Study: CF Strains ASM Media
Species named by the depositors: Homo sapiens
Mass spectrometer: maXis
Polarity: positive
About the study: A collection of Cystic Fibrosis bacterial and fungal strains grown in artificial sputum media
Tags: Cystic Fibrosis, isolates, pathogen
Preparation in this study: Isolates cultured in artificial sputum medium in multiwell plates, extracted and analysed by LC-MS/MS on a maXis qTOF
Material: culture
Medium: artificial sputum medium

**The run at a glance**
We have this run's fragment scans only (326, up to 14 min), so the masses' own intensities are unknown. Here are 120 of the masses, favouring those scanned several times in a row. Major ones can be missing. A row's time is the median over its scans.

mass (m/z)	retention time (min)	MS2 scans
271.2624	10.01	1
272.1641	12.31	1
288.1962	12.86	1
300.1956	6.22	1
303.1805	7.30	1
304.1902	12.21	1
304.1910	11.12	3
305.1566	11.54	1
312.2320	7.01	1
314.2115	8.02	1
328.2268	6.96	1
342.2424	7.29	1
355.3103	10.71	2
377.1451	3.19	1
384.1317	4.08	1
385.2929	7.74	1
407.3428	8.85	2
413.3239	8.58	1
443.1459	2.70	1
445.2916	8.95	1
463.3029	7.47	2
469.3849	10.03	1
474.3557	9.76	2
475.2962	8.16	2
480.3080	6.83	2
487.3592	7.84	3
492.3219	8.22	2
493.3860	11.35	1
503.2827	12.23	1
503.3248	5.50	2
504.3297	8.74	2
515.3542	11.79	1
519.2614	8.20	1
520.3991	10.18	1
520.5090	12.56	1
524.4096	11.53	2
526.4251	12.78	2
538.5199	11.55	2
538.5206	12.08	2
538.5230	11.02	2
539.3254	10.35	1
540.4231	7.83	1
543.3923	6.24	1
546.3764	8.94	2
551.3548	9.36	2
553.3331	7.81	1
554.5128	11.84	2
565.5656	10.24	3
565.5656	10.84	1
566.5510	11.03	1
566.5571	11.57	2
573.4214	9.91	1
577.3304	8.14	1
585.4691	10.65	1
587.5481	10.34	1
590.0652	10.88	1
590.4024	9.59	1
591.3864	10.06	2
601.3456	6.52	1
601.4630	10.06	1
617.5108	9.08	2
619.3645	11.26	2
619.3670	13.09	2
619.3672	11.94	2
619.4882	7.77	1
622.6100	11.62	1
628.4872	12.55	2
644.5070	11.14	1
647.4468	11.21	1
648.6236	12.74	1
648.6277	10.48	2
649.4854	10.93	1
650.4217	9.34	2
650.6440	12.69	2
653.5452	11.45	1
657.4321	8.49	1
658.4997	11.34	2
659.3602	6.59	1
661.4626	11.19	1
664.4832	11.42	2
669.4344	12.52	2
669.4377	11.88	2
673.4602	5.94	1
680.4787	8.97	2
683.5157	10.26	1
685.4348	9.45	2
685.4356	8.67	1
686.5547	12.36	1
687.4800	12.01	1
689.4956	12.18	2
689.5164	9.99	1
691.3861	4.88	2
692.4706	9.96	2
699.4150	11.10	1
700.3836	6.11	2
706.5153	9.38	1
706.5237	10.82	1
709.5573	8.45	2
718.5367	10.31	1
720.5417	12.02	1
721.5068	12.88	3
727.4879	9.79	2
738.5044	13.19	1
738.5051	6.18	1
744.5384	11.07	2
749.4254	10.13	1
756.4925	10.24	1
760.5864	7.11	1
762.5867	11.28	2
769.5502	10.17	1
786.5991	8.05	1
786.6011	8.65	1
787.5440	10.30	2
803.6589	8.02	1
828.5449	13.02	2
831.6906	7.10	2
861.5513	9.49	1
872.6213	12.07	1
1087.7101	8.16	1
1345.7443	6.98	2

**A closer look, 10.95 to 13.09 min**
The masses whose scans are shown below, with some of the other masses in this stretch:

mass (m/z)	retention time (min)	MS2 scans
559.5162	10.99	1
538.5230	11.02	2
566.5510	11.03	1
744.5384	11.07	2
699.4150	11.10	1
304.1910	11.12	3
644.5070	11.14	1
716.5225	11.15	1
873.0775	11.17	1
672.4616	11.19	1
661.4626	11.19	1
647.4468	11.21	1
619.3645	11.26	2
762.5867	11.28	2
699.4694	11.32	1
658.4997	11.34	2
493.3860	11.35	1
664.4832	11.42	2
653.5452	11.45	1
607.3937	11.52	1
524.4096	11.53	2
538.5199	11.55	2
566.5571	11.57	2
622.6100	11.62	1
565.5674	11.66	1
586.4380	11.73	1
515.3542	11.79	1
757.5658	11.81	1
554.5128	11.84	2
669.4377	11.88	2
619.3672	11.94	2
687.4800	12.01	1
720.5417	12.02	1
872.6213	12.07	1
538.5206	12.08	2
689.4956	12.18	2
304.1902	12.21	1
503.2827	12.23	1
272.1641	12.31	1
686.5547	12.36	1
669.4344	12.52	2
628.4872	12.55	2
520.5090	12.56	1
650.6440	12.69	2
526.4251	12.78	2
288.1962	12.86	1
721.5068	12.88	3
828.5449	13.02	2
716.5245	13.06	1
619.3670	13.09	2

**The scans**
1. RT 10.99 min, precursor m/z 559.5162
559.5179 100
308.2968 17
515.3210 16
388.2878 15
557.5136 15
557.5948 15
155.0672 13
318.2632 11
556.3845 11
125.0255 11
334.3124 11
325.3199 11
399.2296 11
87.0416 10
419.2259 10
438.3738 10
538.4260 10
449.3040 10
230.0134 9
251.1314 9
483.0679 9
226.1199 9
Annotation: Best ion formula, uncertain: C34H68N2NaO2+. This ion alone may not settle the call.

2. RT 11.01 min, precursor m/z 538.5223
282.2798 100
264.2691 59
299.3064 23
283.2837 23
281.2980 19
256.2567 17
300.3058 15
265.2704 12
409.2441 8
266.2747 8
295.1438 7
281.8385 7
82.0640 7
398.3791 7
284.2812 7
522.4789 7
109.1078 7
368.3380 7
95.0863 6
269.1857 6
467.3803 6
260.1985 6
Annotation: The fragments point to ceramide: Cer 18:1;O2/16:0, C34H67NO3, [M+H]+.
Peak formulas, by exact mass:
- 82.0640 C5H8N+
- 95.0863 C7H11+
- 264.2691 C18H34N+
- 282.2798 C18H36NO+

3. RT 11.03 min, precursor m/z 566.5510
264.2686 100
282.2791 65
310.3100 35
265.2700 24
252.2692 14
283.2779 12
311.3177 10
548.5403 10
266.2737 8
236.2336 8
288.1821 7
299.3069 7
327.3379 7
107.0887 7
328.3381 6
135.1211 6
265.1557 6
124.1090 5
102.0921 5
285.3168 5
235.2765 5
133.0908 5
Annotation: Fragments are those of a ceramide. Mass fits Cer 18:1;O2/18:0, C36H71NO3, as [M+H]+.
Peak formulas, by exact mass:
- 102.0921 C5H12NO+
- 252.2692 C17H34N+
- 264.2686 C18H34N+
- 282.2791 C18H36NO+
- 285.3168 C19H41O+
- 310.3100 C20H40NO+
- 548.5403 C36H70NO2+ (H2O lost)

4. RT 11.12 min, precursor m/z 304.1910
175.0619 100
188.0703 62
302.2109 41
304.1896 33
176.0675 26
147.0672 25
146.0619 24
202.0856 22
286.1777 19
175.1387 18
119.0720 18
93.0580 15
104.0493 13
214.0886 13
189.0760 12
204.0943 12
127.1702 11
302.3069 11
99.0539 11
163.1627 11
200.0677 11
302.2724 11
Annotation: Ion formula C18H26NO3+; adduct and structure open.

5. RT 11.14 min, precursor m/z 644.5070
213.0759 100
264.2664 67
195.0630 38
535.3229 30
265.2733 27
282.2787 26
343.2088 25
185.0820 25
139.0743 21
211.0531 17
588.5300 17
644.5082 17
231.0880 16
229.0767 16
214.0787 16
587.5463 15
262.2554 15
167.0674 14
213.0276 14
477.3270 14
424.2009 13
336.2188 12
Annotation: The fragments point to hexosylceramide: HexCer 18:1;O2/12:0, C36H69NO8, [M+H]+. Double-bond positions are not determined.
Peak formulas, by exact mass:
- 139.0743 C8H11O2+
- 185.0820 C9H13O4+
- 213.0759 C10H13O5+
- 231.0880 C10H15O6+
- 264.2664 C18H34N+
- 282.2787 C18H36NO+
- 336.2188 C19H30NO4+
- 343.2088 C18H31O6+
- 644.5082 C36H70NO8+ (precursor)

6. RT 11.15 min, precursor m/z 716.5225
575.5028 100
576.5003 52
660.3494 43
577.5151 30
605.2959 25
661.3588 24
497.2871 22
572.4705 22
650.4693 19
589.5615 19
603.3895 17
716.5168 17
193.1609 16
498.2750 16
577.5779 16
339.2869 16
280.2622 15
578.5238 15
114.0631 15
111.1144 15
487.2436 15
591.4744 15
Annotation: Best ion formula, uncertain: C39H75NO8P+.
Peak formulas, by exact mass:
- 280.2622 C18H34NO+
- 339.2869 C21H39O3+
- 572.4705 C36H62NO4+
- 575.5028 C37H67O4+
- 576.5003 C36H66NO4+
- 591.4744 C33H68O6P+
- 716.5168 C39H75NO8P+ (precursor)

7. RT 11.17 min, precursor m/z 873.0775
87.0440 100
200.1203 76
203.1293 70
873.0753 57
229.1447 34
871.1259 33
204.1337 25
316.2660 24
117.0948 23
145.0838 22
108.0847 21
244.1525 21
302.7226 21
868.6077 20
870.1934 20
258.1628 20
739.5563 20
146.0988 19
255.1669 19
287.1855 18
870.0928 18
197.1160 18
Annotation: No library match. No confident formula. Low-mass fragments fit 87.0440 C4H7O2+.

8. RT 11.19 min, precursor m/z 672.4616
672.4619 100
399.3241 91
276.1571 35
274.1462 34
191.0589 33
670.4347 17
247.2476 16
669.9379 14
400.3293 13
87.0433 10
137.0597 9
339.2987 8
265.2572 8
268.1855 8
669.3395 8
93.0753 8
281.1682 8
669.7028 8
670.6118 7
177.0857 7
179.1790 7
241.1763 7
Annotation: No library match. No confident formula. Low-mass fragments fit 87.0433 C4H7O2+.

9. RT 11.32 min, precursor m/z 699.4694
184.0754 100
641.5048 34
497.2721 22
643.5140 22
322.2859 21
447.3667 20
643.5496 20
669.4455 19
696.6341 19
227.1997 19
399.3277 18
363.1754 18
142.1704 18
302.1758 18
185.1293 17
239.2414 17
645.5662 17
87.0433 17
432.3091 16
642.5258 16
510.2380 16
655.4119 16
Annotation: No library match. No confident formula. Low-mass fragments fit 87.0433 C4H7O2+.

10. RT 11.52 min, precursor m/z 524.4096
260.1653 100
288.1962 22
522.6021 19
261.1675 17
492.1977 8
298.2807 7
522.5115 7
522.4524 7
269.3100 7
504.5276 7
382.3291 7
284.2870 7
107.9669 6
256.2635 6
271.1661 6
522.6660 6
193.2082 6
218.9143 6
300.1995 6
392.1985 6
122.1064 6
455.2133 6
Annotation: Best ion formula, uncertain: C34H54NO3+.
Peak formulas, by exact mass:
- 256.2635 C16H34NO+
- 260.1653 C16H22NO2+
- 288.1962 C18H26NO2+
- 382.3291 C23H44NO3+

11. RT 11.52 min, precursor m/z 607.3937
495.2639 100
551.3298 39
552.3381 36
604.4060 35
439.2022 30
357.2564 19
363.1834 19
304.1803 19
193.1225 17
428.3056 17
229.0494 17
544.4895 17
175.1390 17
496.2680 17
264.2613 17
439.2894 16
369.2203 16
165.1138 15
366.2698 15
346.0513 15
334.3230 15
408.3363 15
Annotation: Best ion formula, uncertain: C38H56O4P+. This scan alone may not settle the call.

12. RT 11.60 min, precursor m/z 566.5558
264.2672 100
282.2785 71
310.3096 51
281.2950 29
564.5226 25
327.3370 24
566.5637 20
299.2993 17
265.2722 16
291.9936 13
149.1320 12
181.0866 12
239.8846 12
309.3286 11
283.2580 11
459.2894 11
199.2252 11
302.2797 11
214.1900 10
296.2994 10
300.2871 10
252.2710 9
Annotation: Tentatively the lipid Cer 36:1;O2 (C36H71NO3, [M+H]+). This scan alone may not settle the call.
Peak formulas, by exact mass:
- 149.1320 C11H17+
- 264.2672 C18H34N+
- 282.2785 C18H36NO+
- 310.3096 C20H40NO+

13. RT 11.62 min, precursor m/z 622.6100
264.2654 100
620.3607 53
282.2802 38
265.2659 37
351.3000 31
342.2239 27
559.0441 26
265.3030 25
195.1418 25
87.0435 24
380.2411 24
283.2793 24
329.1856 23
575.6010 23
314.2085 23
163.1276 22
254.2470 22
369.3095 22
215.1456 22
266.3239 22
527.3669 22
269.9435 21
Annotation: Best ion formula, uncertain: C40H80NO3+. This scan alone may not settle the call. Some main peaks are unassigned, so the spectrum may be mixed.

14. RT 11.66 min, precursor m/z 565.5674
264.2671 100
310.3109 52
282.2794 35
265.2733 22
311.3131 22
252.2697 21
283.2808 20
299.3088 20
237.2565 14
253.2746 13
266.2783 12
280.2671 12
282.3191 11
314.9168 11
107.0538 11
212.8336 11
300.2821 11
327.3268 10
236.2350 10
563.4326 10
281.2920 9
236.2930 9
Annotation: [M+H]+ of C36H72N2O2; a weak lead is N-[2-(hexadecanoylamino)ethyl]octadecanamide, CCCCCCCCCCCCCCCCCC(=O)NCCNC(=O)CCCCCCCCCCCCCCC or something close to it. This scan alone may not settle the call.
Peak formulas, by exact mass:
- 237.2565 C17H33+
- 252.2697 C17H34N+
- 264.2671 C18H34N+
- 282.2794 C18H36NO+
- 310.3109 C20H40NO+
- 327.3268 C21H43O2+

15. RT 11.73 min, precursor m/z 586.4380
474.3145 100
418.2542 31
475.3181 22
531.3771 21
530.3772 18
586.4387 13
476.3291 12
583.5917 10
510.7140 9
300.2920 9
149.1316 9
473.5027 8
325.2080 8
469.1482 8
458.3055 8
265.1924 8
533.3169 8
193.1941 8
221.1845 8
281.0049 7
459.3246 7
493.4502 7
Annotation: Best ion formula, uncertain: C38H56N3O2+.
Peak formulas, by exact mass:
- 149.1316 C11H17+
- 193.1941 C14H25+
- 265.1924 C15H25N2O2+
- 300.2920 C18H38NO2+
- 458.3055 C31H40NO2+
- 459.3246 C32H43O2+
- 474.3145 C30H40N3O2+
- 530.3772 C34H48N3O2+ (C4H8 lost)
- 586.4387 C38H56N3O2+ (precursor)

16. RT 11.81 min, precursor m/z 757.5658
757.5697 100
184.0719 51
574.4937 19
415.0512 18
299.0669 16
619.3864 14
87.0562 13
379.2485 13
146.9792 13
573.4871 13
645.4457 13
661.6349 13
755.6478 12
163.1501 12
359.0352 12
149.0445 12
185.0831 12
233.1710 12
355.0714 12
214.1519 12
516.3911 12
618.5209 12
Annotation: Best ion formula, uncertain: C45H78N2O5P+. This scan alone may not settle the call.

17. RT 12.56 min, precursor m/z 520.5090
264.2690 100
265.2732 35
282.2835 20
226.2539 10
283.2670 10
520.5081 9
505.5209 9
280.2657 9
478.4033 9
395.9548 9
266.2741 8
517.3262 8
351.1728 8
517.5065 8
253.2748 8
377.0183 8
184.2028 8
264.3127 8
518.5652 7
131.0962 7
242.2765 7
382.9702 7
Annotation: ceramide; Cer 18:1;O2/16:0; C34H67NO3; [M+H-H2O]+.
Peak formulas, by exact mass:
- 226.2539 C15H32N+
- 264.2690 C18H34N+
- 280.2657 C18H34NO+
- 520.5081 C34H66NO2+ (precursor)

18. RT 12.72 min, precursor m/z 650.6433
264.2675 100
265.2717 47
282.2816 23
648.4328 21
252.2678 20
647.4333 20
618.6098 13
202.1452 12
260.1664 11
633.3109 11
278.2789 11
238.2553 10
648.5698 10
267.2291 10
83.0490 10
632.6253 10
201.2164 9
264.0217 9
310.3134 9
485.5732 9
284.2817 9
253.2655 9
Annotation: ceramide; Cer 18:1;O2/24:0; C42H83NO3; [M+H]+.
Peak formulas, by exact mass:
- 83.0490 C5H7O+
- 202.1452 C10H20NO3+
- 252.2678 C17H34N+
- 264.2675 C18H34N+
- 282.2816 C18H36NO+

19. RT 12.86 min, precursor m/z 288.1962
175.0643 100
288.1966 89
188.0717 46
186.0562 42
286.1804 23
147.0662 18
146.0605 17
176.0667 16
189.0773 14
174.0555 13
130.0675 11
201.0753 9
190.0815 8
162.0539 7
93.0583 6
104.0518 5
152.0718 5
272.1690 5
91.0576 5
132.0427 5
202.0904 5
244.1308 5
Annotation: Ion formula C18H26NO2+; adduct and structure open.
Peak formulas, by exact mass:
- 146.0605 C9H8NO+
- 152.0718 C8H10NO2+
- 162.0539 C9H8NO2+
- 174.0555 C10H8NO2+
- 188.0717 C11H10NO2+
- 288.1966 C18H26NO2+ (precursor)

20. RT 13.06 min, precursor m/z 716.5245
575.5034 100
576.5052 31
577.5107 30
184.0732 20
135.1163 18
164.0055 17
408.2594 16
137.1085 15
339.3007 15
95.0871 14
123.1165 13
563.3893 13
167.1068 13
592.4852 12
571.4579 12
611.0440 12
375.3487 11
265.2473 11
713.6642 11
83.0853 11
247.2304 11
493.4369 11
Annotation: Ion formula C39H75NO8P+; adduct and structure open.
Peak formulas, by exact mass:
- 83.0853 C6H11+
- 123.1165 C9H15+
- 135.1163 C10H15+
- 167.1068 C10H15O2+
- 184.0732 C5H15NO4P+
- 375.3487 C22H47O4+
- 493.4369 C28H62O4P+
- 575.5034 C37H67O4+
- 592.4852 C36H67NO3P+

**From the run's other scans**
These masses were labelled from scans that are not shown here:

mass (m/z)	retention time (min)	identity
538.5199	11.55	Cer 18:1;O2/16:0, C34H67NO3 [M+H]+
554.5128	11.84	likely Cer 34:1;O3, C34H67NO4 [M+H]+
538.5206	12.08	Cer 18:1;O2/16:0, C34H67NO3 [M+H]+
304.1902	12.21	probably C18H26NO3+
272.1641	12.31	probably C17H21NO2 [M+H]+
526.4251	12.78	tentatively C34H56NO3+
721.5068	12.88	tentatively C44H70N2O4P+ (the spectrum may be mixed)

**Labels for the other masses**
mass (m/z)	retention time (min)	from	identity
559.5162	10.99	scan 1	tentatively C34H68N2NaO2+
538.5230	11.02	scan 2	Cer 18:1;O2/16:0, C34H67NO3 [M+H]+
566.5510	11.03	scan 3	Cer 18:1;O2/18:0, C36H71NO3 [M+H]+
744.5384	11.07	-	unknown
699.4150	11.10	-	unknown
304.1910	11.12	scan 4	probably C18H26NO3+
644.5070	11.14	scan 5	HexCer 18:1;O2/12:0, C36H69NO8 [M+H]+
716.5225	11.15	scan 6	tentatively C39H75NO8P+
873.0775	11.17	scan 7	unknown
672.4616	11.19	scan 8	unknown
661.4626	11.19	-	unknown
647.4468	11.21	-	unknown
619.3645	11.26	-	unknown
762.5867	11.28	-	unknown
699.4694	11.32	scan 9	unknown
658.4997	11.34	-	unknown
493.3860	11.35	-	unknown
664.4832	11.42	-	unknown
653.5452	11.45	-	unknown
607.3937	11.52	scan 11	tentatively C38H56O4P+
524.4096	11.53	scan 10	tentatively C34H54NO3+
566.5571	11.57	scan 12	tentatively Cer 36:1;O2, C36H71NO3 [M+H]+
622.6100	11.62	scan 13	tentatively C40H80NO3+ (the spectrum may be mixed)
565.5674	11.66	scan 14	tentatively N-[2-(hexadecanoylamino)ethyl]octadecanamide or an isomer, C36H72N2O2 [M+H]+, usually a lab contaminant
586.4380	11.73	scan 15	tentatively C38H56N3O2+
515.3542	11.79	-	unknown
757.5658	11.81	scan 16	tentatively C45H78N2O5P+
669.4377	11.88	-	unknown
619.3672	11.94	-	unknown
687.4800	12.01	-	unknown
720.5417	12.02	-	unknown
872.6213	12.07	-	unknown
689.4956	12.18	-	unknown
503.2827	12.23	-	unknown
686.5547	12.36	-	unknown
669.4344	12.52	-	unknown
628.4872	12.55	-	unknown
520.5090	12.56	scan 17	Cer 18:1;O2/16:0, C34H67NO3 [M+H-H2O]+
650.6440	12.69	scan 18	Cer 18:1;O2/24:0, C42H83NO3 [M+H]+
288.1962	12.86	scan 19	C18H26NO2+
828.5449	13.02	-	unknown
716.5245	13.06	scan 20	C39H75NO8P+
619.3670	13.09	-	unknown